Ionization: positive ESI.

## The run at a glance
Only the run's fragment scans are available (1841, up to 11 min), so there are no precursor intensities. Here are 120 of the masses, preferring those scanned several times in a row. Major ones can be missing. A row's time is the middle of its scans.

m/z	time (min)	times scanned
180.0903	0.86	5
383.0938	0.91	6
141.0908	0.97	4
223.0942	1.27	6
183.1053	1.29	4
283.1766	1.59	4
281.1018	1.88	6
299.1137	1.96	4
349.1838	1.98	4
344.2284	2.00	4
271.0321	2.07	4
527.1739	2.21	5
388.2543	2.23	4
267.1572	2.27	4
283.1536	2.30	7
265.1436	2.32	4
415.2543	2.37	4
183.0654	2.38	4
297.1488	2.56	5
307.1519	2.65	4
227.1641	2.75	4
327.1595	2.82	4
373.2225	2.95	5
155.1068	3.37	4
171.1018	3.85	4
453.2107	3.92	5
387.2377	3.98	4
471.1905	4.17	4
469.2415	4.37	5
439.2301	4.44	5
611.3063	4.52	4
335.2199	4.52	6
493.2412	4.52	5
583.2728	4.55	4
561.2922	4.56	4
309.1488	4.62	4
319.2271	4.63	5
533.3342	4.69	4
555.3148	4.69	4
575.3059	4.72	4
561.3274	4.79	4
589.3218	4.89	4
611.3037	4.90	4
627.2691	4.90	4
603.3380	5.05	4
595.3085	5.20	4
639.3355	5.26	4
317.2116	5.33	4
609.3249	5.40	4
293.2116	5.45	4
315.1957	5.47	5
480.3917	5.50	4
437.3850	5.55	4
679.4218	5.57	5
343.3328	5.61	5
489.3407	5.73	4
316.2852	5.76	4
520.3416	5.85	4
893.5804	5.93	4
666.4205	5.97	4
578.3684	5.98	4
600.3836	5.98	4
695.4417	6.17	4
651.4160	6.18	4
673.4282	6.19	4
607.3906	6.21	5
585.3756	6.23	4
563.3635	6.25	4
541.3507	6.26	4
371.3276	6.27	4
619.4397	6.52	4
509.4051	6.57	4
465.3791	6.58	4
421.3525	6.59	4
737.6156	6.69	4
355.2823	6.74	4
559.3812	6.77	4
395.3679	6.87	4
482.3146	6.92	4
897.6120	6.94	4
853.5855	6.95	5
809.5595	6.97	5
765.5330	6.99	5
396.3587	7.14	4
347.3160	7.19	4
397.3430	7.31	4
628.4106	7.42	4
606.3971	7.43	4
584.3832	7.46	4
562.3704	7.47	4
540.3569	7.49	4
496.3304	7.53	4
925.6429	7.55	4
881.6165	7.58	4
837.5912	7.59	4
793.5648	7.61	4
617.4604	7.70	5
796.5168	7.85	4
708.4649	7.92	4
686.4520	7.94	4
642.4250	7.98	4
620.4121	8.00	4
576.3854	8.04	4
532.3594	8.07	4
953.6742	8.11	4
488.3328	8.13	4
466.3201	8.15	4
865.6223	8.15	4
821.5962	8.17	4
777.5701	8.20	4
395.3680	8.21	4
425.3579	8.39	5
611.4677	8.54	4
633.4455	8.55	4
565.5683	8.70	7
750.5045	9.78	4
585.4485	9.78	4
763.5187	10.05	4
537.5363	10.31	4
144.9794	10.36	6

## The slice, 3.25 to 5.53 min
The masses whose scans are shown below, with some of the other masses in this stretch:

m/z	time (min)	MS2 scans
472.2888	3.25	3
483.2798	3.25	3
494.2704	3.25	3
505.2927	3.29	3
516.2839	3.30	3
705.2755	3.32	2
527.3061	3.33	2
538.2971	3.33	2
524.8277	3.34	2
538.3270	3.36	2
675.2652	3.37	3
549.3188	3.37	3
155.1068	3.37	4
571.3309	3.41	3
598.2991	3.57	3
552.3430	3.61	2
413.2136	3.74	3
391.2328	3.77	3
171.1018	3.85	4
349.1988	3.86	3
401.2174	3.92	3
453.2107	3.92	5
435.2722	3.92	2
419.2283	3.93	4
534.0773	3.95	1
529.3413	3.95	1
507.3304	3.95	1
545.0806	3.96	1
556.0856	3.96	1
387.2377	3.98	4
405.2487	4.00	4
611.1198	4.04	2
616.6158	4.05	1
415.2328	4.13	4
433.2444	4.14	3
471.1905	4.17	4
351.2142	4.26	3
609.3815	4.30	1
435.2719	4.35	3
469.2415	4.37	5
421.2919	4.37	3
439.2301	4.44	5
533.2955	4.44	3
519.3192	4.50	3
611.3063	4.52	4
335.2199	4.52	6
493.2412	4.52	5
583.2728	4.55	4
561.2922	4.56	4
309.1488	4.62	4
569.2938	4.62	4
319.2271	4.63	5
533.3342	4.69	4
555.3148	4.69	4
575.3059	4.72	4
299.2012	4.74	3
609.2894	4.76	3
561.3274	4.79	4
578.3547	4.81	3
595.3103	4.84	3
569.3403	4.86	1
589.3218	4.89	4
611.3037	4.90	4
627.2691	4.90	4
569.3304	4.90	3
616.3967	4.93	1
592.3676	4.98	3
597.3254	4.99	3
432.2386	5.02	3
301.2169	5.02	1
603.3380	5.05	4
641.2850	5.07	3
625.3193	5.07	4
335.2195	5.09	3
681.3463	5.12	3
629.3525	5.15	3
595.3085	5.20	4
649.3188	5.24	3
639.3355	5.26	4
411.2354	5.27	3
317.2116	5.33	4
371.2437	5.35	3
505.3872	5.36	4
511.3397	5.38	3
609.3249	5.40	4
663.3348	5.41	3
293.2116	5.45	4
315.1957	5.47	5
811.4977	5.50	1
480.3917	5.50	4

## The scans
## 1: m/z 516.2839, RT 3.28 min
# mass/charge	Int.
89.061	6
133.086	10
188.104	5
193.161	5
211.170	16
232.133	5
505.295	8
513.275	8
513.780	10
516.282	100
Tentative composition C22H46NO10S+. A better scan would help confirm this.

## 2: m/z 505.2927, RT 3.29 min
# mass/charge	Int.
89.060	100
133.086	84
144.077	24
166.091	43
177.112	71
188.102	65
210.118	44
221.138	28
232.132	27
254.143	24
By mass alone: 144.077 C5H10N3O2+, 89.060 C4H9O2+. Commonly read as 89.060 (polyethylene glycol unit), though other structures fit.

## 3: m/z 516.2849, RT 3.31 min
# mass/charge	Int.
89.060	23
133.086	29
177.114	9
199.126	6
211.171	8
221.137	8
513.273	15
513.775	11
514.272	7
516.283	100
Tentative composition C22H46NO10S+. A better scan would help confirm this.

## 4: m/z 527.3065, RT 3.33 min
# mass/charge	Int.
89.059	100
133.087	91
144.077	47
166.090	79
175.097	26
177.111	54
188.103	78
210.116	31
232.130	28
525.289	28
Tentative composition C24H47O12+. A better scan would help confirm this.
Peaks:
  m/z 175.097 C8H15O4+
  m/z 89.059 C4H9O2+

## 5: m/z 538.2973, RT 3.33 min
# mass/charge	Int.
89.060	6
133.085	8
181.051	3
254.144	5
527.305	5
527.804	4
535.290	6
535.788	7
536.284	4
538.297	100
Tentative composition C26H45NNaO9+. This ion alone may not settle the call.

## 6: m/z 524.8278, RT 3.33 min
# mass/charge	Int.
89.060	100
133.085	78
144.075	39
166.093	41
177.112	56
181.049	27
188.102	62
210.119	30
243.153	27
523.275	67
By mass alone: 89.060 C4H9O2+. Commonly read as 89.060 (polyethylene glycol unit), though other structures fit.

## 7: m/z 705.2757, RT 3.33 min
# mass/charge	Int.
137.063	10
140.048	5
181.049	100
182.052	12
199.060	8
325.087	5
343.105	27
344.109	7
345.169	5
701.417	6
Tentative composition C35H45O15+. A better scan would help confirm this.
Peaks:
  m/z 345.169 C20H25O5+
  m/z 325.087 C22H13O3+
  m/z 199.060 C9H11O5+
  m/z 181.049 C9H9O4+

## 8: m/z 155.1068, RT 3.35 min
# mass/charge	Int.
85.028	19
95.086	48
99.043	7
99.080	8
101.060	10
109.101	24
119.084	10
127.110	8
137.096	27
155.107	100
Ion C9H15O2+, likely [M+H]+ of C9H14O2; structure open.
Chance of each structure for C9H14O2 [M+H]+:
  5-pent-1-enyloxolan-2-one, CCCC=CC1CCC(=O)O1 (0.14)
  5-(3-methylbut-1-enyl)oxolan-2-one, CC(C)C=CC1CCC(=O)O1 (0.04)
  something else (0.82)
Peaks:
  m/z 155.107 C9H15O2+ (precursor)
  m/z 137.096 C9H13O+
  m/z 109.101 C8H13+
  m/z 101.060 C5H9O2+
  m/z 99.080 C6H11O+
  m/z 99.043 C5H7O2+
  m/z 95.086 C7H11+
  m/z 85.028 C4H5O2+

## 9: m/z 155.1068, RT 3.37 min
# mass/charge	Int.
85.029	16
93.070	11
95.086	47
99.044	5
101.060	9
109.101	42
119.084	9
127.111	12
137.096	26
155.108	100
The ion is C9H15O2+. Likely class: Lactones.
Peaks:
  m/z 155.108 C9H15O2+ (precursor)
  m/z 137.096 C9H13O+
  m/z 127.111 C8H15O+
  m/z 109.101 C8H13+
  m/z 101.060 C5H9O2+
  m/z 99.044 C5H7O2+
  m/z 95.086 C7H11+
  m/z 93.070 C7H9+
  m/z 85.029 C4H5O2+

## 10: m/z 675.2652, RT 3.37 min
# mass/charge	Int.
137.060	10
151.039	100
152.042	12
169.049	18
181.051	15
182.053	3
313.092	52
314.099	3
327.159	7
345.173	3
[M+H]+ of C34H42O14; a weak lead is COc1cc(CC(CO)C(CO)Cc2ccc(OC3OC(COC(=O)c4ccc(O)c(OC)c4)C(O)C(O)C3O)c(OC)c2)ccc1O or something close to it. Likely class: Lignan glycosides.
Chance of each structure for C34H42O14 [M+H]+:
  COc1cc(CC(CO)C(CO)Cc2ccc(OC3OC(COC(=O)c4ccc(O)c(OC)c4)C(O)C(O)C3O)c(OC)c2)ccc1O (0.41)
  something else (0.59)
Peaks:
  m/z 327.159 C20H23O4+
  m/z 313.092 C14H17O8+
  m/z 169.049 C8H9O4+
  m/z 151.039 C8H7O3+
  m/z 137.060 C8H9O2+

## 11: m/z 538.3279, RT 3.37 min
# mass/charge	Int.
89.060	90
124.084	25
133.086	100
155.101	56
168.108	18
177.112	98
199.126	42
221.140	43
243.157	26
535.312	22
By mass alone: 89.060 C4H9O2+. Commonly read as 89.060 (polyethylene glycol unit), though other structures fit.

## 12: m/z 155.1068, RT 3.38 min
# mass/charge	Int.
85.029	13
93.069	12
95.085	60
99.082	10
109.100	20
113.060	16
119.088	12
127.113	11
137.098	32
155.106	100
Ion C9H15O2+, likely [M+H]+ of C9H14O2; structure open. Likely class: Lactones. A better scan would help confirm this.
Chance of each structure for C9H14O2 [M+H]+:
  Octahydrocoumarin, trans-(-)-, O=C1CCC2CCCCC2O1 (0.30)
  5-pent-1-enyloxolan-2-one, CCCC=CC1CCC(=O)O1 (0.16)
  5-(3-methylbut-1-enyl)oxolan-2-one, CC(C)C=CC1CCC(=O)O1 (0.04)
  5-(2,2-dimethylcyclopropyl)oxolan-2-one, CC1(C)CC1C1CCC(=O)O1 (0.03)
  something else (0.47)
Peaks:
  m/z 155.106 C9H15O2+ (precursor)
  m/z 113.060 C6H9O2+
  m/z 95.085 C7H11+
  m/z 93.069 C7H9+
  m/z 85.029 C4H5O2+

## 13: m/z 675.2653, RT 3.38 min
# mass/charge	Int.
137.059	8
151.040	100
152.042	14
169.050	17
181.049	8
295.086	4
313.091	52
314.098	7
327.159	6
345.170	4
Tentative composition C34H43O14+. A better scan would help confirm this.

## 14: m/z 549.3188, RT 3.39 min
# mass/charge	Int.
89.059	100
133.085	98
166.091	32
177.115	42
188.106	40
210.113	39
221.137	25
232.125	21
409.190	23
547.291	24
By mass alone: 89.059 C4H9O2+. Commonly read as 89.059 (polyethylene glycol unit), though other structures fit.

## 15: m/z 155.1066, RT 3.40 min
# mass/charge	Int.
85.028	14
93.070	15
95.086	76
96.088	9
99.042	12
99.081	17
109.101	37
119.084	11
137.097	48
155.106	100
Ion C9H15O2+, likely [M+H]+ of C9H14O2; structure open. Likely class: Lactones. A better scan would help confirm this.
Chance of each structure for C9H14O2 [M+H]+:
  Octahydrocoumarin, trans-(-)-, O=C1CCC2CCCCC2O1 (0.30)
  5-pent-1-enyloxolan-2-one, CCCC=CC1CCC(=O)O1 (0.16)
  5-(3-methylbut-1-enyl)oxolan-2-one, CC(C)C=CC1CCC(=O)O1 (0.04)
  5-(2,2-dimethylcyclopropyl)oxolan-2-one, CC1(C)CC1C1CCC(=O)O1 (0.03)
  something else (0.47)
Peaks:
  m/z 155.106 C9H15O2+ (precursor)
  m/z 119.084 C9H11+
  m/z 109.101 C8H13+
  m/z 95.086 C7H11+
  m/z 93.070 C7H9+
  m/z 85.028 C4H5O2+

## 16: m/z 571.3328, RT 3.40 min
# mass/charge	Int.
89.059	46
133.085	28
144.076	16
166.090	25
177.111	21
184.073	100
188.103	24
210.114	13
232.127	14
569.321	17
By mass alone: 144.076 C5H10N3O2+, 89.059 C4H9O2+. Commonly read as 89.059 (polyethylene glycol unit), though other structures fit.

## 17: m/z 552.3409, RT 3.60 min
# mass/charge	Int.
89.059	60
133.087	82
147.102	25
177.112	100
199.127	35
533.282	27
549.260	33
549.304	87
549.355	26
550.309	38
By mass alone: 89.059 C4H9O2+. Commonly read as 89.059 (polyethylene glycol unit), though other structures fit.

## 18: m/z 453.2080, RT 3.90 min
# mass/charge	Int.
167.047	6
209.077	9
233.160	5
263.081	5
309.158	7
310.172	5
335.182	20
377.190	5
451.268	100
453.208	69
Tentative composition C21H34NaO9+. This ion alone may not settle the call.

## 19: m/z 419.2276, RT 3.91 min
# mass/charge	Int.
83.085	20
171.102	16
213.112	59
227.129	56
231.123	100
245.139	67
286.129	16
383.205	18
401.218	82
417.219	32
Tentative composition C20H35O9+.
Peaks:
  m/z 401.218 C20H33O8+
  m/z 383.205 C20H31O7+
  m/z 245.139 C12H21O5+
  m/z 231.123 C11H19O5+
  m/z 213.112 C11H17O4+
  m/z 171.102 C9H15O3+
  m/z 83.085 C6H11+

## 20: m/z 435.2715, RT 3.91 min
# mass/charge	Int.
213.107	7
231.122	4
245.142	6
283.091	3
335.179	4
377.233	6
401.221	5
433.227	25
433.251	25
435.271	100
Tentative composition C25H39O6+. A better scan would help confirm this.

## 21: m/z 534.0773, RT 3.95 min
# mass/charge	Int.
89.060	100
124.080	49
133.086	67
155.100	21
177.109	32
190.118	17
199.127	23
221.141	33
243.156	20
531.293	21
By mass alone: 89.060 C4H9O2+. Commonly read as 89.060 (polyethylene glycol unit), though other structures fit.

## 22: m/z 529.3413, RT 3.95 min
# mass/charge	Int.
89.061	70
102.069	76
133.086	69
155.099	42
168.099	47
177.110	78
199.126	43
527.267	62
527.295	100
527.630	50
No annotation.

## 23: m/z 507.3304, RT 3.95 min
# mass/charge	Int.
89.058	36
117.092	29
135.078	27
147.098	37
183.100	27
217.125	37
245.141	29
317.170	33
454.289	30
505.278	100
Tentative composition C29H47O7+. A better scan would help confirm this.

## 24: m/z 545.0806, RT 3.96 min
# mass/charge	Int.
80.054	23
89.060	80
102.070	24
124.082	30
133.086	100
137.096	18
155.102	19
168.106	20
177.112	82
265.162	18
By mass alone: 137.096 C9H13O+, 89.060 C4H9O2+. Commonly read as 89.060 (polyethylene glycol unit), though other structures fit.

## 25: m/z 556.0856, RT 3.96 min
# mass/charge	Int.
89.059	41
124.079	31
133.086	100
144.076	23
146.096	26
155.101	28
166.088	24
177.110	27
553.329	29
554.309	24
By mass alone: 146.096 C10H12N+, 89.059 C4H9O2+. Commonly read as 89.059 (polyethylene glycol unit), though other structures fit.

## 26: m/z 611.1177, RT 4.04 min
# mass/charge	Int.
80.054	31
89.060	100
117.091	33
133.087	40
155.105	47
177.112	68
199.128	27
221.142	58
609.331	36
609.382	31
By mass alone: 117.091 C6H13O2+, 89.060 C4H9O2+. Commonly read as 89.060 (polyethylene glycol unit), though other structures fit.

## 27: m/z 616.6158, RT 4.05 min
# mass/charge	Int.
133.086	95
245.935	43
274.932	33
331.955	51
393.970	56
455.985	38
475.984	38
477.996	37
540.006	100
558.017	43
Reads as inorganic or metal-containing ion.

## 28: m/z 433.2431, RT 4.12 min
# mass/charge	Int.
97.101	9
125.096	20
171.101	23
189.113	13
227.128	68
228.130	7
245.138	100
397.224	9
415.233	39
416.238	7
Tentative composition C21H37O9+.
Peaks:
  m/z 415.233 C21H35O8+
  m/z 245.138 C12H21O5+
  m/z 227.128 C12H19O4+
  m/z 171.101 C9H15O3+
  m/z 125.096 C8H13O+
  m/z 97.101 C7H13+

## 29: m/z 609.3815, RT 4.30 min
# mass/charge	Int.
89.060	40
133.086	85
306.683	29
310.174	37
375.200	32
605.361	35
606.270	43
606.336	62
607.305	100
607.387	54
By mass alone: 89.060 C4H9O2+. Commonly read as 89.060 (polyethylene glycol unit), though other structures fit.

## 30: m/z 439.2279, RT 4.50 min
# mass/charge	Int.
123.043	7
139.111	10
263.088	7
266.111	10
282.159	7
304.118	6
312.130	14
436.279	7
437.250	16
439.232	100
Not annotated.

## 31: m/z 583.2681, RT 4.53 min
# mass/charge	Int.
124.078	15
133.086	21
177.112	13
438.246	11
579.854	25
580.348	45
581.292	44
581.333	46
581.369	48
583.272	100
No confident match or formula.

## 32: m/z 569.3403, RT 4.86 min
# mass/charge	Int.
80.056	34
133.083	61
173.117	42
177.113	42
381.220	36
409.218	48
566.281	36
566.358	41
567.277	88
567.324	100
By mass alone: 173.117 C9H17O3+.

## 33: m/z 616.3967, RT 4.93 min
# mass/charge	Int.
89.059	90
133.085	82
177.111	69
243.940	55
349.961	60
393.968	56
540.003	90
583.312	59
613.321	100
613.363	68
By mass alone: 89.059 C4H9O2+. Commonly read as 89.059 (polyethylene glycol unit), though other structures fit.

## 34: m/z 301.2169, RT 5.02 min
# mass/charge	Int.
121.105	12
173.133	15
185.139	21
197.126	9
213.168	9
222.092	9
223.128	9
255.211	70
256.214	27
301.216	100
Tentative composition C20H29O2+.

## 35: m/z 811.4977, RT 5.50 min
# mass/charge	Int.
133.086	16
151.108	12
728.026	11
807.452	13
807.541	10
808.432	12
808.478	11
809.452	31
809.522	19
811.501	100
Unassigned.

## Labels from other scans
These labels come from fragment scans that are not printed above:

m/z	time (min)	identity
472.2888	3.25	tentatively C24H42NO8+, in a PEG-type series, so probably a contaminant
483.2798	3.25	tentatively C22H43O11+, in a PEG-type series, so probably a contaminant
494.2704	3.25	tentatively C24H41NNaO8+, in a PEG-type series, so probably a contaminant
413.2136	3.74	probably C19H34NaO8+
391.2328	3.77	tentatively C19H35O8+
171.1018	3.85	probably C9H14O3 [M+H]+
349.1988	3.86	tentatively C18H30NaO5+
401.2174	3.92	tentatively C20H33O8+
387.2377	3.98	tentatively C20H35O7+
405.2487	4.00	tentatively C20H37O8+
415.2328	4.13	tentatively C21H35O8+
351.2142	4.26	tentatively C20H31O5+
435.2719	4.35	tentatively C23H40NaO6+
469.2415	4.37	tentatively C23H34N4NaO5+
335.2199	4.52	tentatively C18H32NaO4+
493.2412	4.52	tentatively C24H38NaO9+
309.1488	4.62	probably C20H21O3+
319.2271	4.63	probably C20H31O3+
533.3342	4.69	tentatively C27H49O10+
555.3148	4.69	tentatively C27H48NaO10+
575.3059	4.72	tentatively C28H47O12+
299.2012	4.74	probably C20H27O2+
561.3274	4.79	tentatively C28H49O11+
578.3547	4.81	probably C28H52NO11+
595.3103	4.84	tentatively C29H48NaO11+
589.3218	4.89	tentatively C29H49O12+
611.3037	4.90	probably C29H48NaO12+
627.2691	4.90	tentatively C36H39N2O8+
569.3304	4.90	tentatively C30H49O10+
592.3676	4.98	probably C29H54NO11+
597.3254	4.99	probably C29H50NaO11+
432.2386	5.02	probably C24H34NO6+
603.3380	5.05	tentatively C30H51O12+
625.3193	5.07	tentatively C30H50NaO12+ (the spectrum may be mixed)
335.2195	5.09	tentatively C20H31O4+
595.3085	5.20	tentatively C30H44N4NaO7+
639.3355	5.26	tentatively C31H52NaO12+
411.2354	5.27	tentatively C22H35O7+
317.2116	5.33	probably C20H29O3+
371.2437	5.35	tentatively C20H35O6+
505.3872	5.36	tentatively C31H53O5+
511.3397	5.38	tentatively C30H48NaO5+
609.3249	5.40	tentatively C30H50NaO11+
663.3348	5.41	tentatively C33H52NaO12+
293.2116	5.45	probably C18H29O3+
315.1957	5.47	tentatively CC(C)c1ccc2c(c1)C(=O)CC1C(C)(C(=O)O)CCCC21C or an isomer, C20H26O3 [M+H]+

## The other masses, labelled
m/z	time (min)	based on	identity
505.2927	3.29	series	likely a PEG-type polymer or detergent, in a series 44.026 Da apart in neutral mass
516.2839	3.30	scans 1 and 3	tentatively C22H46NO10S+, in a PEG-type series, so probably a contaminant
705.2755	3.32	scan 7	tentatively C35H45O15+
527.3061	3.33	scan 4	tentatively C24H47O12+, in a PEG-type series, so probably a contaminant
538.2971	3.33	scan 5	tentatively C26H45NNaO9+, in a PEG-type series, so probably a contaminant
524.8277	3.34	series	likely a PEG-type polymer or detergent, in a series 44.026 Da apart in neutral mass
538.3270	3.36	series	likely a PEG-type polymer or detergent, in a series 44.026 Da apart in neutral mass
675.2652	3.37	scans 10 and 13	tentatively COc1cc(CC(CO)C(CO)Cc2ccc(OC3OC(COC(=O)c4ccc(O)c(OC)c4)C(O)C(O)C3O)c(OC)c2)ccc1O or an isomer, C34H42O14 [M+H]+
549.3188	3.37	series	likely a PEG-type polymer or detergent, in a series 44.026 Da apart in neutral mass
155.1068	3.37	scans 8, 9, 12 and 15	probably C9H14O2 [M+H]+
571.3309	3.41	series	likely a PEG-type polymer or detergent, in a series 44.026 Da apart in neutral mass
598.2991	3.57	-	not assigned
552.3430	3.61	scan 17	not assigned
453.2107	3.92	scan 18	tentatively C21H34NaO9+
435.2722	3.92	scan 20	tentatively C25H39O6+
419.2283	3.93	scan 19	tentatively C20H35O9+
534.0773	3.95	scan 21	not assigned
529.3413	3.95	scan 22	not assigned
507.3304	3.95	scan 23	tentatively C29H47O7+
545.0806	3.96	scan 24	not assigned
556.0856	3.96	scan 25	not assigned
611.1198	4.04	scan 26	not assigned
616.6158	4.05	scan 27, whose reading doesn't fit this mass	not assigned
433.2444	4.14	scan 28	tentatively C21H37O9+
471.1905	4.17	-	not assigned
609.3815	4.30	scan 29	not assigned
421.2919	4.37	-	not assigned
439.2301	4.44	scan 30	not assigned
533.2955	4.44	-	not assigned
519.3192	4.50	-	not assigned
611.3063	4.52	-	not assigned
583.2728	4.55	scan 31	not assigned
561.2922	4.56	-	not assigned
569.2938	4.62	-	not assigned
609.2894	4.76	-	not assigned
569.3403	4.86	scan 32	not assigned
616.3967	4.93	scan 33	not assigned
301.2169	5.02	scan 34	tentatively C20H29O2+
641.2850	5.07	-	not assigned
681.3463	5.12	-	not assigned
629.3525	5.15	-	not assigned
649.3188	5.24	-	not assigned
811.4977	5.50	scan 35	not assigned
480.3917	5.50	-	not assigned